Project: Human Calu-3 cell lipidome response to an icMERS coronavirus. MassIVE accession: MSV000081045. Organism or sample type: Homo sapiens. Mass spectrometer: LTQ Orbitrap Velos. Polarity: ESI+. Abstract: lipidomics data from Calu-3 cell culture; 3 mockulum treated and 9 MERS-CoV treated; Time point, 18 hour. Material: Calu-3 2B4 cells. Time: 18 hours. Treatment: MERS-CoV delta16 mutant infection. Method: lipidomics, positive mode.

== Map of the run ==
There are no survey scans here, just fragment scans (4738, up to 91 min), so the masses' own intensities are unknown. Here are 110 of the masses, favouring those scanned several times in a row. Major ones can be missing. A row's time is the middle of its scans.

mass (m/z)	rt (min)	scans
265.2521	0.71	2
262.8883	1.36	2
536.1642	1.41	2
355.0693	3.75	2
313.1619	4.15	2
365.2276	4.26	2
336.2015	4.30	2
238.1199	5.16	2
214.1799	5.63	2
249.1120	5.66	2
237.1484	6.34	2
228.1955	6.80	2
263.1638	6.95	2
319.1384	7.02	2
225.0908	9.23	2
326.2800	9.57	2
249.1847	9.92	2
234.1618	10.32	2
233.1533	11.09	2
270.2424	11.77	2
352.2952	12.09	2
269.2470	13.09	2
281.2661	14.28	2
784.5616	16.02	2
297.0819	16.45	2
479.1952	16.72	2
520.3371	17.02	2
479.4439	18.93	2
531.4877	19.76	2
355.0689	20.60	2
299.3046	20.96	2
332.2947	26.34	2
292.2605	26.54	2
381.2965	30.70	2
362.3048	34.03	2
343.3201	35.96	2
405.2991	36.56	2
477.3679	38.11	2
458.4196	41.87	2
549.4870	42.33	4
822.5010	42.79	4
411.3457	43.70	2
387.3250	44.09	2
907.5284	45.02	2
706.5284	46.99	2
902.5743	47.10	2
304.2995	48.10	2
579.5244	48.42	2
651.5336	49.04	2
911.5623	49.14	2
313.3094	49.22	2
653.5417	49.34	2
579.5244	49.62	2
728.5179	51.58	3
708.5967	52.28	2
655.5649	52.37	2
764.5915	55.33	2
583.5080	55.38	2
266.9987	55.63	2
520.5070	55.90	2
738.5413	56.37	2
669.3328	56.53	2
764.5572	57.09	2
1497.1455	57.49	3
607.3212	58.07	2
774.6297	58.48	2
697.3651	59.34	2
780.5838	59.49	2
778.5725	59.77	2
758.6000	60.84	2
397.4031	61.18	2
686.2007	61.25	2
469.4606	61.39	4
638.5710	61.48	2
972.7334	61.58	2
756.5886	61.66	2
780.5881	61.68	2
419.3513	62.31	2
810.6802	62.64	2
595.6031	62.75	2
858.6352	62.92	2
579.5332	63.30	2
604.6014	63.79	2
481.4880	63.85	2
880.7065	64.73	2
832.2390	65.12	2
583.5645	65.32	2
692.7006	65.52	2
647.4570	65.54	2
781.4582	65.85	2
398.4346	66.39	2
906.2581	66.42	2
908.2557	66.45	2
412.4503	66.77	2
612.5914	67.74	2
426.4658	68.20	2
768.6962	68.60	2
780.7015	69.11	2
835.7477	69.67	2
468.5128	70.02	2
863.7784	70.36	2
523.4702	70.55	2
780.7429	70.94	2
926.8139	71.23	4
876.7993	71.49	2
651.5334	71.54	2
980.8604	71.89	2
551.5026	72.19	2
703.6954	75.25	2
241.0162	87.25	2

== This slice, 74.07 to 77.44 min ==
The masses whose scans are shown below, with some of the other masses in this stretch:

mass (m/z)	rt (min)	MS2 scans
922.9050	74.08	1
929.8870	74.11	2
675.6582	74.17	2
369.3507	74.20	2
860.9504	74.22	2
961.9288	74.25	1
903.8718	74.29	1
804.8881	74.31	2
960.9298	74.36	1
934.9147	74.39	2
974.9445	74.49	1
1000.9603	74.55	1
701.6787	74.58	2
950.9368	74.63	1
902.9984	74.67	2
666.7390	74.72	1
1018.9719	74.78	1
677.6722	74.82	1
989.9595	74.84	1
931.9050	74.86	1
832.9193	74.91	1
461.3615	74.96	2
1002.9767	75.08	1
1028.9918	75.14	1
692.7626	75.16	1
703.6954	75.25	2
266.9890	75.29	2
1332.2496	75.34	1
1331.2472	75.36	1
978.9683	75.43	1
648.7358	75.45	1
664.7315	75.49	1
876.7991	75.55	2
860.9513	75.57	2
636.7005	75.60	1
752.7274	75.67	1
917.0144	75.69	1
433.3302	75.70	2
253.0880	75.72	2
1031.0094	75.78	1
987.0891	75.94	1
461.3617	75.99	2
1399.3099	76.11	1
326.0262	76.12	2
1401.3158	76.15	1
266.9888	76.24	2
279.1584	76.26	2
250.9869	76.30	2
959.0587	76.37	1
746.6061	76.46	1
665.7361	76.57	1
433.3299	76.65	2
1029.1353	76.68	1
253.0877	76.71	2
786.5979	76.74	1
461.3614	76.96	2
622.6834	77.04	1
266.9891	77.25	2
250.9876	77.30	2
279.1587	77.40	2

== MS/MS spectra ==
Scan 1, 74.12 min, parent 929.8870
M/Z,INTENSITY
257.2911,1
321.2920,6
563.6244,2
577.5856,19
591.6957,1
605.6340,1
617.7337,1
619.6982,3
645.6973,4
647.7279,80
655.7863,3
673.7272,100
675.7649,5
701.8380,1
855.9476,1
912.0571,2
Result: Best ion formula, uncertain: C61H117O5+. A better scan would help confirm this.

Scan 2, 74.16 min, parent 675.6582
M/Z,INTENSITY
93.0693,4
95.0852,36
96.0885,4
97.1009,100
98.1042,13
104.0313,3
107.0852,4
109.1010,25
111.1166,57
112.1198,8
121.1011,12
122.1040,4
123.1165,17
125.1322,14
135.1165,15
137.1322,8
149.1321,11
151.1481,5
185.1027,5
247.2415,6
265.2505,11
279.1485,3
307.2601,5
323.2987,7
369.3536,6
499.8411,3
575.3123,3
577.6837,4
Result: By mass alone: 151.1481 C11H19+, 149.1321 C11H17+, 137.1322 C10H17+, 135.1165 C10H15+, 125.1322 C9H17+, 123.1165 C9H15+, 121.1011 C9H13+, 111.1166 C8H15+, 109.1010 C8H13+, 97.1009 C7H13+, 95.0852 C7H11+.

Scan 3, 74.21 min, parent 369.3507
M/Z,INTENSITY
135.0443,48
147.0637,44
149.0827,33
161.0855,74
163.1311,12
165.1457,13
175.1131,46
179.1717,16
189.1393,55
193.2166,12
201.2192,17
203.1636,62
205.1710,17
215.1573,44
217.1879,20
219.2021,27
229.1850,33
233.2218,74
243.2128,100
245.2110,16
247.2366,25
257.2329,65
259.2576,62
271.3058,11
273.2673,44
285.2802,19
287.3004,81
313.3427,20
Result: Ion formula C27H45+; adduct and structure open. A better scan would help confirm this. Much of the strong signal is not assigned to this ion.

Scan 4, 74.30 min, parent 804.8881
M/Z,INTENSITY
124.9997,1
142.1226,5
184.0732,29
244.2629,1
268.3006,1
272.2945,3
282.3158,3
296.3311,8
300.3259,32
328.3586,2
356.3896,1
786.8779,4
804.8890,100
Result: Mass differences fit H2O to 786.8779. By mass alone: 142.1226 C8H16NO+.

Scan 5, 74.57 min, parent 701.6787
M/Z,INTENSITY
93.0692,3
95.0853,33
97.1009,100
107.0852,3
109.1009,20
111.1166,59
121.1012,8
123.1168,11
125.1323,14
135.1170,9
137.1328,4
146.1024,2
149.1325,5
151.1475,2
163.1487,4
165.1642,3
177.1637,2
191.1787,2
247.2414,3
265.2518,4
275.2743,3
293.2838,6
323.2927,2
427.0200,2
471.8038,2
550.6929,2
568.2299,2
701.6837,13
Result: Tentative formulas, best first: C47H89O3+ 0.90. If right, neutral C47H88O3, [M+H]+. Assuming C47H89O3+: assigned ions: 293.2838 C20H37O+, 149.1325 C11H17+, 135.1170 C10H15+, 125.1323 C9H17+, 123.1168 C9H15+, 121.1012 C9H13+, 111.1166 C8H15+, 109.1009 C8H13+, 97.1009 C7H13+, 95.0853 C7H11+.

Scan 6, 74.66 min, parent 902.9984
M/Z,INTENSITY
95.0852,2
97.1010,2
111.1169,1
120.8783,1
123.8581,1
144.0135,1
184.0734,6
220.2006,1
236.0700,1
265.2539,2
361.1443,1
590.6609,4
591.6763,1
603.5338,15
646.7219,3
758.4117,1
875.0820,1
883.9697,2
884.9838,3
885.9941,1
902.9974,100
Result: By mass alone: 111.1169 C8H15+, 97.1010 C7H13+, 95.0852 C7H11+.

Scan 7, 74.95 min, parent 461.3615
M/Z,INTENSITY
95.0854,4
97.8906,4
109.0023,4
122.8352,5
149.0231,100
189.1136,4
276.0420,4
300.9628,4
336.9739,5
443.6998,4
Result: Best ion formula, uncertain: C29H49O4+. Class: Benzene and substituted derivatives.
Peaks:
- 95.0854 C7H11+
- 149.0231 C8H5O3+
Chance of each structure for C29H48O4 [M+H]+:
- 1-O-decyl 2-O-undecyl benzene-1,2-dicarboxylate, CCCCCCCCCCCOC(=O)c1ccccc1C(=O)OCCCCCCCCCC (0.17)
- 1-O-decyl 2-O-(9-methyldecyl) benzene-1,2-dicarboxylate, CCCCCCCCCCOC(=O)c1ccccc1C(=O)OCCCCCCCCC(C)C (0.06)
- 1-O-hexadecyl 2-O-(3-methylbutyl) benzene-1,2-dicarboxylate, CCCCCCCCCCCCCCCCOC(=O)c1ccccc1C(=O)OCCC(C)C (0.04)
- CCCCCCCCCCCCCCOC(=O)c1ccccc1C(=O)OC(C)CCC(C)C (0.04)
- 2-O-(8-methylnonyl) 1-O-undecyl benzene-1,2-dicarboxylate, CCCCCCCCCCCOC(=O)c1ccccc1C(=O)OCCCCCCCC(C)C (0.03)
- other (0.66)

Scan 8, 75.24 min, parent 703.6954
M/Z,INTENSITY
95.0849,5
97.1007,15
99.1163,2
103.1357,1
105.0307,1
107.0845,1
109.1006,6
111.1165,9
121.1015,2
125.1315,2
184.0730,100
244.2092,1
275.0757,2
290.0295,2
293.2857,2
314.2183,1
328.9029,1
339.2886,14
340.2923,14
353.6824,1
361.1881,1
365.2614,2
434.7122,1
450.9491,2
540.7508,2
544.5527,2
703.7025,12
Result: By mass alone: 111.1165 C8H15+, 109.1006 C8H13+, 97.1007 C7H13+, 95.0849 C7H11+.

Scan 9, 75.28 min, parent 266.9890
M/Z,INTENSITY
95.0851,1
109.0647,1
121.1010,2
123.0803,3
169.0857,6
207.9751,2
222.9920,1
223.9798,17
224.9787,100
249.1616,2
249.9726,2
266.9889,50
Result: Likely inorganic or metal-containing ion.

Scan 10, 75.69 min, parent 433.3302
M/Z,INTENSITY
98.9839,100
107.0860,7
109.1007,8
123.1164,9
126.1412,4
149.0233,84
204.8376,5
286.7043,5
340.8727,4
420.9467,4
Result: Best ion formula, uncertain: C27H45O4+.

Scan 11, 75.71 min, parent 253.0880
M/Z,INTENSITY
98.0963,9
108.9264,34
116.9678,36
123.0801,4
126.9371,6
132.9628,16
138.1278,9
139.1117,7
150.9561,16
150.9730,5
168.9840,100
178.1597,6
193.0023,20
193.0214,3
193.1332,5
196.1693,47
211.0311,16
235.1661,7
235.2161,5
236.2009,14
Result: By mass alone: 139.1117 C9H15O+.

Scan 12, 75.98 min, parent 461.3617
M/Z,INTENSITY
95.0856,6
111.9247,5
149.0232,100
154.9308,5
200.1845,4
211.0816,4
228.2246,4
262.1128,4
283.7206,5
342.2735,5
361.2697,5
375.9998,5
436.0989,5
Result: Best ion formula, uncertain: C29H49O4+.
Peaks:
- 95.0856 C7H11+
- 149.0232 C8H5O3+
Chance of each structure for C29H48O4 [M+H]+:
- 1-O-decyl 2-O-undecyl benzene-1,2-dicarboxylate, CCCCCCCCCCCOC(=O)c1ccccc1C(=O)OCCCCCCCCCC (0.13)
- 1-O-decyl 2-O-(9-methyldecyl) benzene-1,2-dicarboxylate, CCCCCCCCCCOC(=O)c1ccccc1C(=O)OCCCCCCCCC(C)C (0.06)
- 1-O-hexadecyl 2-O-(3-methylbutyl) benzene-1,2-dicarboxylate, CCCCCCCCCCCCCCCCOC(=O)c1ccccc1C(=O)OCCC(C)C (0.04)
- CCCCCCCCCCCCCCOC(=O)c1ccccc1C(=O)OC(C)CCC(C)C (0.04)
- 2-O-(8-methylnonyl) 1-O-undecyl benzene-1,2-dicarboxylate, CCCCCCCCCCCOC(=O)c1ccccc1C(=O)OCCCCCCCC(C)C (0.04)
- other (0.69)

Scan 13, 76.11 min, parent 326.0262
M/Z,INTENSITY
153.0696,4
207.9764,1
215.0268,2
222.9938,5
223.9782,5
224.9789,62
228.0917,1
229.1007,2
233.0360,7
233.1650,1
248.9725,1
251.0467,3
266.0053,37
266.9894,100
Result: Mass differences fit C2H4O2 to 266.0053. Tentative formulas, best first: C12H12N3O4S2+ 0.43.

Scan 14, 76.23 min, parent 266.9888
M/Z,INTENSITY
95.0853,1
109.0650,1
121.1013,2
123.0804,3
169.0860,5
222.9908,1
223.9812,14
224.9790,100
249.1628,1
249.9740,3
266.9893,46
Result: Likely inorganic or metal-containing ion.

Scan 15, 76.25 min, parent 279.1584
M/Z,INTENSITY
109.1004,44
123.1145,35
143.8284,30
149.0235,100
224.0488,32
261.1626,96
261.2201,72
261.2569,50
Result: Likely formula C16H22O4 ([M+H]+, ion C16H23O4+).

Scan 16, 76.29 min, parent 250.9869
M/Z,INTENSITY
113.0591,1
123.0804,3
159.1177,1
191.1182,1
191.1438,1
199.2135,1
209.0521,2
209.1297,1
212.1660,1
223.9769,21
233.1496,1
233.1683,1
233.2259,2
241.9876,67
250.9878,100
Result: Likely inorganic or metal-containing ion.

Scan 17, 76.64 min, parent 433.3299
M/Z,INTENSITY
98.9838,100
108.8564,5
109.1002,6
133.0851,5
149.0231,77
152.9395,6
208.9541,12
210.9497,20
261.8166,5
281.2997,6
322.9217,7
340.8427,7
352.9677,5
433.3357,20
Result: Best ion formula, uncertain: C27H45O4+.

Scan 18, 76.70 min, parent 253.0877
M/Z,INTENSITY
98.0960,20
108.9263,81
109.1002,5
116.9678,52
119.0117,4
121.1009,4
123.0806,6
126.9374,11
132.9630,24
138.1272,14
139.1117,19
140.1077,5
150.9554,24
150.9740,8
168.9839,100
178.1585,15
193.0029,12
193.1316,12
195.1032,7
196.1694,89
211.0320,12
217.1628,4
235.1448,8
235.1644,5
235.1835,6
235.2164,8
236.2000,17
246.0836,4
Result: By mass alone: 139.1117 C9H15O+, 123.0806 C8H11O+.

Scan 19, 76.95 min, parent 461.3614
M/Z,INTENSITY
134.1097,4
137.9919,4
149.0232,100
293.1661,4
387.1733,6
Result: Likely formula C29H48O4 ([M+H]+, ion C29H49O4+).
Peaks:
- 149.0232 C8H5O3+
Chance of each structure for C29H48O4 [M+H]+:
- 1-O-decyl 2-O-undecyl benzene-1,2-dicarboxylate, CCCCCCCCCCCOC(=O)c1ccccc1C(=O)OCCCCCCCCCC (0.27)
- 1-O-decyl 2-O-(9-methyldecyl) benzene-1,2-dicarboxylate, CCCCCCCCCCOC(=O)c1ccccc1C(=O)OCCCCCCCCC(C)C (0.06)
- CCCCCCCCCCCCCCOC(=O)c1ccccc1C(=O)OC(C)CCC(C)C (0.04)
- 2-O-(8-methylnonyl) 1-O-undecyl benzene-1,2-dicarboxylate, CCCCCCCCCCCOC(=O)c1ccccc1C(=O)OCCCCCCCC(C)C (0.04)
- 1-O-butyl 2-O-heptadecyl benzene-1,2-dicarboxylate, CCCCCCCCCCCCCCCCCOC(=O)c1ccccc1C(=O)OCCCC (0.03)
- other (0.56)

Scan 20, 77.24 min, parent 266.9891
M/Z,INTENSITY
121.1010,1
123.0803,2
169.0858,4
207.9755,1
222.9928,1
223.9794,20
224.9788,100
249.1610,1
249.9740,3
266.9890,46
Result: Likely inorganic or metal-containing ion.

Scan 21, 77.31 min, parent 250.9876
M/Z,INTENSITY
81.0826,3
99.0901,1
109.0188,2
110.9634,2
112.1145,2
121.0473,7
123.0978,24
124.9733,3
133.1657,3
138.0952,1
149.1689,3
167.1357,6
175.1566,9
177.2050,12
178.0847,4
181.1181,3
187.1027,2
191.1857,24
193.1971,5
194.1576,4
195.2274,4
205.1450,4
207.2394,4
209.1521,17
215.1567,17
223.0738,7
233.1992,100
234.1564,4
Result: Likely inorganic or metal-containing ion. A better scan would help confirm this.

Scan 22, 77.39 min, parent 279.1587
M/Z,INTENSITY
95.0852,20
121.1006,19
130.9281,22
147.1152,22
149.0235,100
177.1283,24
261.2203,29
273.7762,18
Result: Tentatively Dibutyl phthalate, CCCCOC(=O)c1ccccc1C(=O)OCCCC or a related isomer (C16H22O4, [M+H]+). Class: Benzene and substituted derivatives.
Peaks:
- 95.0852 C7H11+
- 121.1006 C9H13+
- 149.0235 C8H5O3+
Chance of each structure for C16H22O4 [M+H]+:
- Dibutyl phthalate, CCCCOC(=O)c1ccccc1C(=O)OCCCC (0.30)
- Diisobutyl phthalate, CC(C)COC(=O)c1ccccc1C(=O)OCC(C)C (0.04)
- Octyl hydrogen phthalate, CCCCCCCCOC(=O)c1ccccc1C(=O)O (0.03)
- other (0.63)

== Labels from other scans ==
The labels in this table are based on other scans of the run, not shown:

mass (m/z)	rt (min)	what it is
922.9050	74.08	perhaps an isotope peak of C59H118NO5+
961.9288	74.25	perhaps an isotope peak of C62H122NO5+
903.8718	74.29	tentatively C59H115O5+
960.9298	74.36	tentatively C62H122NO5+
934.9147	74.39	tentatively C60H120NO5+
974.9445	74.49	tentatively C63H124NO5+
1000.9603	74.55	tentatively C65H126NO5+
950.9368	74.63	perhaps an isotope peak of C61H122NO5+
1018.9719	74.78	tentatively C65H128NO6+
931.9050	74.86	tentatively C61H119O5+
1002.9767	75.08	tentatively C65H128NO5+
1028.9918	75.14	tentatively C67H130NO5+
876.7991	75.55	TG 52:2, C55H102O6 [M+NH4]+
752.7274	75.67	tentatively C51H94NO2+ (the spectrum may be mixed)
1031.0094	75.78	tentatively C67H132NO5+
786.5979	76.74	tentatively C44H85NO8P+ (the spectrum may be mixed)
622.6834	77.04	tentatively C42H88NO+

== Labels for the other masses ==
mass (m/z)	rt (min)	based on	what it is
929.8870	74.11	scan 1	tentatively C61H117O5+
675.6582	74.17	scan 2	unknown
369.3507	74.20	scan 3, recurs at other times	probably C27H45+ (the spectrum may be mixed) (perhaps background, or a peak's tail)
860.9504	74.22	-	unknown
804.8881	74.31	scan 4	unknown
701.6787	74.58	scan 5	unknown
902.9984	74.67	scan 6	unknown
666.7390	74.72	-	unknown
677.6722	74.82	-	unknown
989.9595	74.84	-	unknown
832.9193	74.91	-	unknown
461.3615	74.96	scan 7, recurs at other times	tentatively C29H49O4+ (perhaps background, or a peak's tail)
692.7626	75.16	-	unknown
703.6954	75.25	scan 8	unknown
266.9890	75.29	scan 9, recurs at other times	probably an inorganic or metal-containing ion (perhaps background, or a peak's tail)
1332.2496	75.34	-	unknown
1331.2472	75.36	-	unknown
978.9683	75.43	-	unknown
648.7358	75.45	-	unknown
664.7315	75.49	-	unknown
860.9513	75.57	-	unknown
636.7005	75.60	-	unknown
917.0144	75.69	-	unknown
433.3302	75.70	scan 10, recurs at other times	tentatively C27H45O4+ (perhaps background, or a peak's tail)
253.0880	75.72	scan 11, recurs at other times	unknown (perhaps background, or a peak's tail)
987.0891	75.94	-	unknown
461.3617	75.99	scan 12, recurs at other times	tentatively C29H49O4+ (perhaps background, or a peak's tail)
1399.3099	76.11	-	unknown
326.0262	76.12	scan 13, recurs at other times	unknown (perhaps background, or a peak's tail)
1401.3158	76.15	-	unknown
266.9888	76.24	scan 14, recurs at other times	probably an inorganic or metal-containing ion (perhaps background, or a peak's tail)
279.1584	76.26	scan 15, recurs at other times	probably C16H22O4 [M+H]+ (perhaps background, or a peak's tail)
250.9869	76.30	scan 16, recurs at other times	probably an inorganic or metal-containing ion (perhaps background, or a peak's tail)
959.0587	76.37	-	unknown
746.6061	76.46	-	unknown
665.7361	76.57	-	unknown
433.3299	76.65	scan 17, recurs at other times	tentatively C27H45O4+ (perhaps background, or a peak's tail)
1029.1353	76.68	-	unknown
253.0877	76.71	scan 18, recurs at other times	unknown (perhaps background, or a peak's tail)
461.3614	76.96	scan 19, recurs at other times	probably C29H48O4 [M+H]+ (perhaps background, or a peak's tail)
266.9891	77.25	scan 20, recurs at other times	probably an inorganic or metal-containing ion (perhaps background, or a peak's tail)
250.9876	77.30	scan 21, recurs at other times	probably an inorganic or metal-containing ion (perhaps background, or a peak's tail)
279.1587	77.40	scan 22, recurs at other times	tentatively Dibutyl phthalate or an isomer, C16H22O4 [M+H]+, usually a lab contaminant (perhaps background, or a peak's tail)